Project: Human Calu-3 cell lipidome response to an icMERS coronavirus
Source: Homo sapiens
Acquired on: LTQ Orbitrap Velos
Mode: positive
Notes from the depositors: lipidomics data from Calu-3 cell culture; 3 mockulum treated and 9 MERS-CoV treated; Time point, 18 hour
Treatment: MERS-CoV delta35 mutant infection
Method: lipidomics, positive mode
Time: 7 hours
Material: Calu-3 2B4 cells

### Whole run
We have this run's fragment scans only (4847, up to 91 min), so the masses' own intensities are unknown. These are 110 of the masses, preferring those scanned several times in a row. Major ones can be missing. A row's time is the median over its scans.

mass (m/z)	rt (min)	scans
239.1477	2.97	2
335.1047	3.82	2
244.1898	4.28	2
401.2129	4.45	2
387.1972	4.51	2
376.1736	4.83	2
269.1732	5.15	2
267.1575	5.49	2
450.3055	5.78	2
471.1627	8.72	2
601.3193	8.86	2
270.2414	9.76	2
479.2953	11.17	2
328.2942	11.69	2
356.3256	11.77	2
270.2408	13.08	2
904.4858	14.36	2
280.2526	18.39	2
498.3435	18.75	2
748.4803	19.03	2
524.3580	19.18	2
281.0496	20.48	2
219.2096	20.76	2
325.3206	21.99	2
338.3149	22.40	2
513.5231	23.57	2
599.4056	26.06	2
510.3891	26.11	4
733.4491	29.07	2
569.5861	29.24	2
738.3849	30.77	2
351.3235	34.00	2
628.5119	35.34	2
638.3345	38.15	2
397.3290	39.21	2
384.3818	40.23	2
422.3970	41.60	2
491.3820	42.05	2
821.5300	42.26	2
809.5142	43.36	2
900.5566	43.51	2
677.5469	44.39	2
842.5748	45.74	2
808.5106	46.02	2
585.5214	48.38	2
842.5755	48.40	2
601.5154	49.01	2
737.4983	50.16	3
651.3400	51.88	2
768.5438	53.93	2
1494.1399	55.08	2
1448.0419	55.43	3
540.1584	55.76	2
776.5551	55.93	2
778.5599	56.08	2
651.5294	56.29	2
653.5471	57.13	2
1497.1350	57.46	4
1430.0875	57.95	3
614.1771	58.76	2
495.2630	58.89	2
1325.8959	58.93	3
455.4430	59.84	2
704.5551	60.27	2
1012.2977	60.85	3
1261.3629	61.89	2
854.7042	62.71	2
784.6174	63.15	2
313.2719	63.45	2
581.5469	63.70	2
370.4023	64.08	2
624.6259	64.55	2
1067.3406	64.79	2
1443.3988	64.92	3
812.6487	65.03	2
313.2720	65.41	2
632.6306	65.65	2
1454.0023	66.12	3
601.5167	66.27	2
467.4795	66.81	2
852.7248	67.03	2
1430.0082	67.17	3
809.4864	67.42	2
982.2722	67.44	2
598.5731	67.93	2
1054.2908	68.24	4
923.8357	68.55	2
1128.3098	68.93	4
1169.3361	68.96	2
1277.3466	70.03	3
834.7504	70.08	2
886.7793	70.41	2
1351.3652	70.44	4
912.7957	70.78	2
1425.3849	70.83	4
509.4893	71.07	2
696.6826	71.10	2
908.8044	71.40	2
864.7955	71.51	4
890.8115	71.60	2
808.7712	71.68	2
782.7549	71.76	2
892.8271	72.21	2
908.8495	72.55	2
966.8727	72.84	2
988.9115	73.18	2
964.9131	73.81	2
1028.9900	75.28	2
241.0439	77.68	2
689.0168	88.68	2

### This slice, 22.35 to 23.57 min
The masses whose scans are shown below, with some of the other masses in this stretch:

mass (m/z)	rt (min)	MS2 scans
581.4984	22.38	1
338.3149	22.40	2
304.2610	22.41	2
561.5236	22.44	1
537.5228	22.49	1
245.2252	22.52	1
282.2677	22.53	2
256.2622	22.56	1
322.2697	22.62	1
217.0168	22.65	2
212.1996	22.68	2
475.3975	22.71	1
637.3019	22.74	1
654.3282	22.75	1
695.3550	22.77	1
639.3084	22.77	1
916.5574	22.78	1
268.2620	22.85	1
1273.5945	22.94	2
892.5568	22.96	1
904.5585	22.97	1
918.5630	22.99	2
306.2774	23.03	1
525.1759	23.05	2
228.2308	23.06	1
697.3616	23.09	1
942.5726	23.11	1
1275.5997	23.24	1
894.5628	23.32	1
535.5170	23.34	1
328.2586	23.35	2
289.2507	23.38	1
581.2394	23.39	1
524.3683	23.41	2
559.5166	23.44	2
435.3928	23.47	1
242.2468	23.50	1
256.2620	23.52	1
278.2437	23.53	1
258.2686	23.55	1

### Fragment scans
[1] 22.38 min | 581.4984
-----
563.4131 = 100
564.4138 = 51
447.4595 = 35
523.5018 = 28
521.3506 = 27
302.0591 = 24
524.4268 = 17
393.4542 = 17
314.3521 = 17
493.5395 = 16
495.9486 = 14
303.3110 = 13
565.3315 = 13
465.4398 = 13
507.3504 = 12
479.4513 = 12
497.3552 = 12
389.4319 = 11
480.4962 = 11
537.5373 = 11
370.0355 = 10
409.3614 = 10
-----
Ion formula probably C36H66N2NaO2+. Another ion of the same compound would help confirm this.

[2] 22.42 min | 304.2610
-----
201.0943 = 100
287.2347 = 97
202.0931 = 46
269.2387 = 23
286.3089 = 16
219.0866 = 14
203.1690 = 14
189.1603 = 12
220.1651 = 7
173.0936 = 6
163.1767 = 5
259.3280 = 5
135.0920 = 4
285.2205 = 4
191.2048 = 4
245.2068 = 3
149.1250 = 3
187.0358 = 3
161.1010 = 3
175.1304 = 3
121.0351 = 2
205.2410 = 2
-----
Ion formula probably C20H34NO+. A better scan would help confirm this.

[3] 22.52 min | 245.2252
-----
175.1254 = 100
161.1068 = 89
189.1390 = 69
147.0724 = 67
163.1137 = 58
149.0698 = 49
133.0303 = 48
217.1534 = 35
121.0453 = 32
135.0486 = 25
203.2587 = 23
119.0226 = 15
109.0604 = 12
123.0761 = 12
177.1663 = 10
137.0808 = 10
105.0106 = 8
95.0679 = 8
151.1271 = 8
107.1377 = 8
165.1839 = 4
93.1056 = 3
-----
The ion is C18H29+. A better scan would help confirm this. Much of the strong signal is not assigned to this ion.

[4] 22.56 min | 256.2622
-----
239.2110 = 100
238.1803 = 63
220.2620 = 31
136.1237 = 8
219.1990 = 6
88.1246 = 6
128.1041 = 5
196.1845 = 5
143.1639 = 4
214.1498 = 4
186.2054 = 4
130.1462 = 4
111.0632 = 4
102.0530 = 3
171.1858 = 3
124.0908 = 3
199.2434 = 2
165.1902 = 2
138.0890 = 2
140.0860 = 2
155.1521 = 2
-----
Ion formula probably C16H34NO+. Much of the strong signal is not assigned to this ion.

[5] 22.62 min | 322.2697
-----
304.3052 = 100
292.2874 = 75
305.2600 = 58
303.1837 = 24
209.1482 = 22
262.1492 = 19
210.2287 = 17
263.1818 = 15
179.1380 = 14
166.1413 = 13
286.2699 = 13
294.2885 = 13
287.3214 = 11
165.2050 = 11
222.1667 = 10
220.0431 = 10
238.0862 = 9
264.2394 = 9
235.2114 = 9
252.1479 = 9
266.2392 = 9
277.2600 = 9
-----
Ion formula probably C18H37NNaO2+. Another ion of the same compound would help confirm this.

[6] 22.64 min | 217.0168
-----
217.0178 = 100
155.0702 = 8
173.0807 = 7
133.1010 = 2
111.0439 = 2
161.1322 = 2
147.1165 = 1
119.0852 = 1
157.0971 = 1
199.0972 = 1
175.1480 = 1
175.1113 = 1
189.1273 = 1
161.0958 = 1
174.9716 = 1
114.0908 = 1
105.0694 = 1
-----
Low-mass fragments fit 111.0439 C6H7O2+. Formula: undetermined. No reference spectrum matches.

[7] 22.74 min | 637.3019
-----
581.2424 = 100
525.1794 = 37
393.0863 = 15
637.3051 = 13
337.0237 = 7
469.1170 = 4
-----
Ion formula probably C33H51O8P2+. Another ion of the same compound would help confirm this.
Fragment ions: 637.3051 C33H51O8P2+ precursor; 581.2424 C29H43O8P2+ (loss of C4H8); 525.1794 C25H35O8P2+ (loss of C8H16); 469.1170 C21H27O8P2+ (loss of C12H24); 393.0863 C15H23O8P2+; 337.0237 C11H15O8P2+

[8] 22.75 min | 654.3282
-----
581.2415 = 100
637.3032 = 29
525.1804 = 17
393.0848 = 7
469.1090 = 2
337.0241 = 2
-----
Ion formula probably C33H54NO8P2+.
Ranked candidates for C33H50O8P2 [M+NH4]+: CC(C)(C)c1ccc(OP2(=O)OCC3(CO2)COP(=O)(Oc2ccc(C(C)(C)C)cc2C(C)(C)C)OC3)c(C(C)(C)C)c1, p=33%; none of these, p=67%
Fragment ions: 637.3032 C33H51O8P2+ (loss of NH3); 581.2415 C29H43O8P2+ (loss of C4H11N); 525.1804 C25H35O8P2+ (loss of C8H19N); 393.0848 C15H23O8P2+

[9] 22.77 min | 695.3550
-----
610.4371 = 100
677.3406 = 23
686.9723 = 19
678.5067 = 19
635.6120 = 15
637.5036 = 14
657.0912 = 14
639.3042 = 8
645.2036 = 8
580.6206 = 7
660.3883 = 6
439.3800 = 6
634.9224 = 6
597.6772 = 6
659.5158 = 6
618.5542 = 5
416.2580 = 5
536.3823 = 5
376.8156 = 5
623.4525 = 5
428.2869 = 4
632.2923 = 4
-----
Ion formula probably C35H57N2O8P2+. Another ion of the same compound would help confirm this. Much of the strong signal is not assigned to this ion.

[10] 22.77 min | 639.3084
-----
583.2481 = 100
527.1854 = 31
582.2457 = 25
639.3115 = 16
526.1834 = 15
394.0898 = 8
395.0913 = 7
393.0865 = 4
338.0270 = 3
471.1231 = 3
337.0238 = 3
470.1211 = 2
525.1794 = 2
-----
Neutral losses: C4H8 to 583.2481. Ranked ion formulas (unconfirmed): C31H47N2O12+, score 0.09. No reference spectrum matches.

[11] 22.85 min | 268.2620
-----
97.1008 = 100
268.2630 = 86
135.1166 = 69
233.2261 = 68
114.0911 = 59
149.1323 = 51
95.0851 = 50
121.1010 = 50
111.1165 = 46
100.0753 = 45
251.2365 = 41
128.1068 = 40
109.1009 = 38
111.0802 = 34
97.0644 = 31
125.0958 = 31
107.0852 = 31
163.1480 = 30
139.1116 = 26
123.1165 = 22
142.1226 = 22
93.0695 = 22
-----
Likely the lipid FA 17:1 amide (C17H33NO, [M+H]+).
Fragment ions: 268.2630 C17H34NO+ precursor; 251.2365 C17H31O+ (loss of NH3); 233.2261 C17H29+ (loss of H2O + NH3); 142.1226 C8H16NO+ (loss of C9H18); 139.1116 C9H15O+ (loss of C8H19N); 135.1166 C10H15+; 128.1068 C7H14NO+ (loss of C10H20); 125.0958 C8H13O+ (loss of C9H21N); 123.1165 C9H15+ (loss of C8H19NO); 121.1010 C9H13+; 114.0911 C6H12NO+ (loss of C11H22); 111.1165 C8H15+ (loss of C9H19NO); 111.0802 C7H11O+ (loss of C10H23N); 109.1009 C8H13+ (loss of C9H21NO); 107.0852 C8H11+; 100.0753 C5H10NO+ (loss of C12H24); 97.1008 C7H13+ (loss of C10H21NO); 97.0644 C6H9O+ (loss of C11H25N); 95.0851 C7H11+ (loss of C10H23NO); 93.0695 C7H9+

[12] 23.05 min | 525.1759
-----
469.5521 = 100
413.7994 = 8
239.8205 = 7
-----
Ion formula probably C25H35O8P2+. A better scan would help confirm this. Much of the strong signal is not assigned to this ion.

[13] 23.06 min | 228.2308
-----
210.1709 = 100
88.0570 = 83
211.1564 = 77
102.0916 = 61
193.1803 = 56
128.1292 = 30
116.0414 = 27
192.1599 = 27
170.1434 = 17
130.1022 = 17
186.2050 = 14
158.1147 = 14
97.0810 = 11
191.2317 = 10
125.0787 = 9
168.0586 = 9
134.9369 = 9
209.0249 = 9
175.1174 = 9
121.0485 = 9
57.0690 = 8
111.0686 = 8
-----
Ion formula probably C14H30NO+. A better scan would help confirm this. Much of the strong signal is not assigned to this ion.

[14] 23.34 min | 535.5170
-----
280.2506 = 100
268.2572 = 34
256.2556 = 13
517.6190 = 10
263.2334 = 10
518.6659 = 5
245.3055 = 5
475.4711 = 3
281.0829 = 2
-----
A weak lead: FA 17:1 amide, C17H33NO, [2M+H]+. Another ion of the same compound would help confirm this.

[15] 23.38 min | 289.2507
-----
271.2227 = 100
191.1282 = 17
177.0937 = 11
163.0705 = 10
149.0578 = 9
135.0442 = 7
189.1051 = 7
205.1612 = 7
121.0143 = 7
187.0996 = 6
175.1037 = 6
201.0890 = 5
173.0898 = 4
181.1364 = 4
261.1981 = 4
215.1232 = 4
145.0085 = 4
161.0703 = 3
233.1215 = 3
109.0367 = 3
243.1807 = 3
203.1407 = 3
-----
Ion formula probably C20H33O+. A better scan would help confirm this. Much of the strong signal is not assigned to this ion.

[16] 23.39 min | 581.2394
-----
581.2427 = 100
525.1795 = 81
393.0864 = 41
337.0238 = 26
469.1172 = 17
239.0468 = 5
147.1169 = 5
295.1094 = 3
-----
Neutral losses: C4H8 to 525.1795. Low-mass fragments fit 147.1169 C11H15+. Ranked ion formulas (unconfirmed): C29H43O8P2+, score 0.20. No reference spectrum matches.

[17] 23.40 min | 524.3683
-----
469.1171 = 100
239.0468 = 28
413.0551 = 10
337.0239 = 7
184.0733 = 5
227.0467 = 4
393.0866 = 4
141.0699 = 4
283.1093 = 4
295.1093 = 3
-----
The ion is C26H55NO7P+. Much of the strong signal is not assigned to this ion.

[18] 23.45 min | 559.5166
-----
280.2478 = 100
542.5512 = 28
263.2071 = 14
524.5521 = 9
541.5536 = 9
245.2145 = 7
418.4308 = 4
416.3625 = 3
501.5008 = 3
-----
Ion formula probably C36H67N2O2+. A better scan would help confirm this. Much of the strong signal is not assigned to this ion.

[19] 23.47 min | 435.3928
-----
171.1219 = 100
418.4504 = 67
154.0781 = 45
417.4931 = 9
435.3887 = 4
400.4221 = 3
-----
Ion formula probably C27H51N2O2+. A better scan would help confirm this. Much of the strong signal is not assigned to this ion.

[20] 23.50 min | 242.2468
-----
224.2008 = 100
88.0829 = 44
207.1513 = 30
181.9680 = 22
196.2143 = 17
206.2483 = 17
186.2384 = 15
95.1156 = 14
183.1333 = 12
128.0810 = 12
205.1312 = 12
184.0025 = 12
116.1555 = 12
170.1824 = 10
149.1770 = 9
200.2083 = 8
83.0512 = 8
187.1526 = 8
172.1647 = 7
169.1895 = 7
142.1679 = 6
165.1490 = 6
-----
Ion formula probably C15H32NO+. A better scan would help confirm this. Much of the strong signal is not assigned to this ion.

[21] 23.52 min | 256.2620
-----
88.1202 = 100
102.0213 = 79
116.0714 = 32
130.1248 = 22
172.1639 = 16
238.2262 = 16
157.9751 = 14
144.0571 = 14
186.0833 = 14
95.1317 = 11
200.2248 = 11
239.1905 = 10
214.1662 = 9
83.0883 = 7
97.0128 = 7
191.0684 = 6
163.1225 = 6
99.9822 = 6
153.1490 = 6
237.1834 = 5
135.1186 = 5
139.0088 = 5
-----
Ion formula probably C16H34NO+. Much of the strong signal is not assigned to this ion.

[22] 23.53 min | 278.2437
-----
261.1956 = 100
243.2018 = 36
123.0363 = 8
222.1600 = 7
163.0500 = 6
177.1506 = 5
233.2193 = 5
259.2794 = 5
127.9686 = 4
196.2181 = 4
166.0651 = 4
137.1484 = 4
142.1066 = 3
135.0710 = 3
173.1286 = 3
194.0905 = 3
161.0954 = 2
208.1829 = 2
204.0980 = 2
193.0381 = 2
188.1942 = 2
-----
Ion formula probably C16H33NNaO+. Another ion of the same compound would help confirm this. Much of the strong signal is not assigned to this ion.

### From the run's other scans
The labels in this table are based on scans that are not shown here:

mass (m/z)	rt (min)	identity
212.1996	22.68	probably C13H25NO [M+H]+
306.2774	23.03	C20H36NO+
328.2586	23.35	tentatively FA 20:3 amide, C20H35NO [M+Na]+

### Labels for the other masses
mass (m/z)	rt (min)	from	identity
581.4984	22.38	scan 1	tentatively C36H66N2NaO2+
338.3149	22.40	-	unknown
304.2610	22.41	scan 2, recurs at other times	tentatively C20H34NO+ (perhaps background, or a peak's tail)
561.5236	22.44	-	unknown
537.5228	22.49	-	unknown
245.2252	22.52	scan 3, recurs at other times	probably C18H29+ (the spectrum may be mixed) (perhaps background, or a peak's tail)
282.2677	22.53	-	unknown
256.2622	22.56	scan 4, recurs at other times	tentatively C16H34NO+ (the spectrum may be mixed) (perhaps background, or a peak's tail)
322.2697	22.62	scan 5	tentatively C18H37NNaO2+
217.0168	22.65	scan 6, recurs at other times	unknown (perhaps background, or a peak's tail)
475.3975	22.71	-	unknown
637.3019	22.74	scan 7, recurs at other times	tentatively C33H51O8P2+ (perhaps background, or a peak's tail)
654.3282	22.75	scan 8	tentatively C33H54NO8P2+
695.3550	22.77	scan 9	tentatively C35H57N2O8P2+ (the spectrum may be mixed)
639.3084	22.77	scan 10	unknown
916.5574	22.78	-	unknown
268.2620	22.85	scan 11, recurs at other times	likely FA 17:1 amide, C17H33NO [M+H]+, usually a lab contaminant (perhaps background, or a peak's tail)
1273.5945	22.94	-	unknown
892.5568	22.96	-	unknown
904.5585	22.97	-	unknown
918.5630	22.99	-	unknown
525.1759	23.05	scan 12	tentatively C25H35O8P2+ (the spectrum may be mixed)
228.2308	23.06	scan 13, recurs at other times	tentatively C14H30NO+ (the spectrum may be mixed) (perhaps background, or a peak's tail)
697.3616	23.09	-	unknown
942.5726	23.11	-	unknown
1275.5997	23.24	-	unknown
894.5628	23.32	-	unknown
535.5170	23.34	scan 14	tentatively FA 17:1 amide, C17H33NO [2M+H]+, usually a lab contaminant
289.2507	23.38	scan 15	tentatively C20H33O+ (the spectrum may be mixed)
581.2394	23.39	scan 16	unknown
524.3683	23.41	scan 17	probably C26H55NO7P+ (the spectrum may be mixed)
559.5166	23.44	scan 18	tentatively C36H67N2O2+ (the spectrum may be mixed)
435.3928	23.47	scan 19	tentatively C27H51N2O2+ (the spectrum may be mixed)
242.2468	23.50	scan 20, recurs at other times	tentatively C15H32NO+ (the spectrum may be mixed) (perhaps background, or a peak's tail)
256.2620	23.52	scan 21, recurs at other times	tentatively C16H34NO+ (the spectrum may be mixed) (perhaps background, or a peak's tail)
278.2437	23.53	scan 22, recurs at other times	tentatively C16H33NNaO+ (the spectrum may be mixed) (perhaps background, or a peak's tail)
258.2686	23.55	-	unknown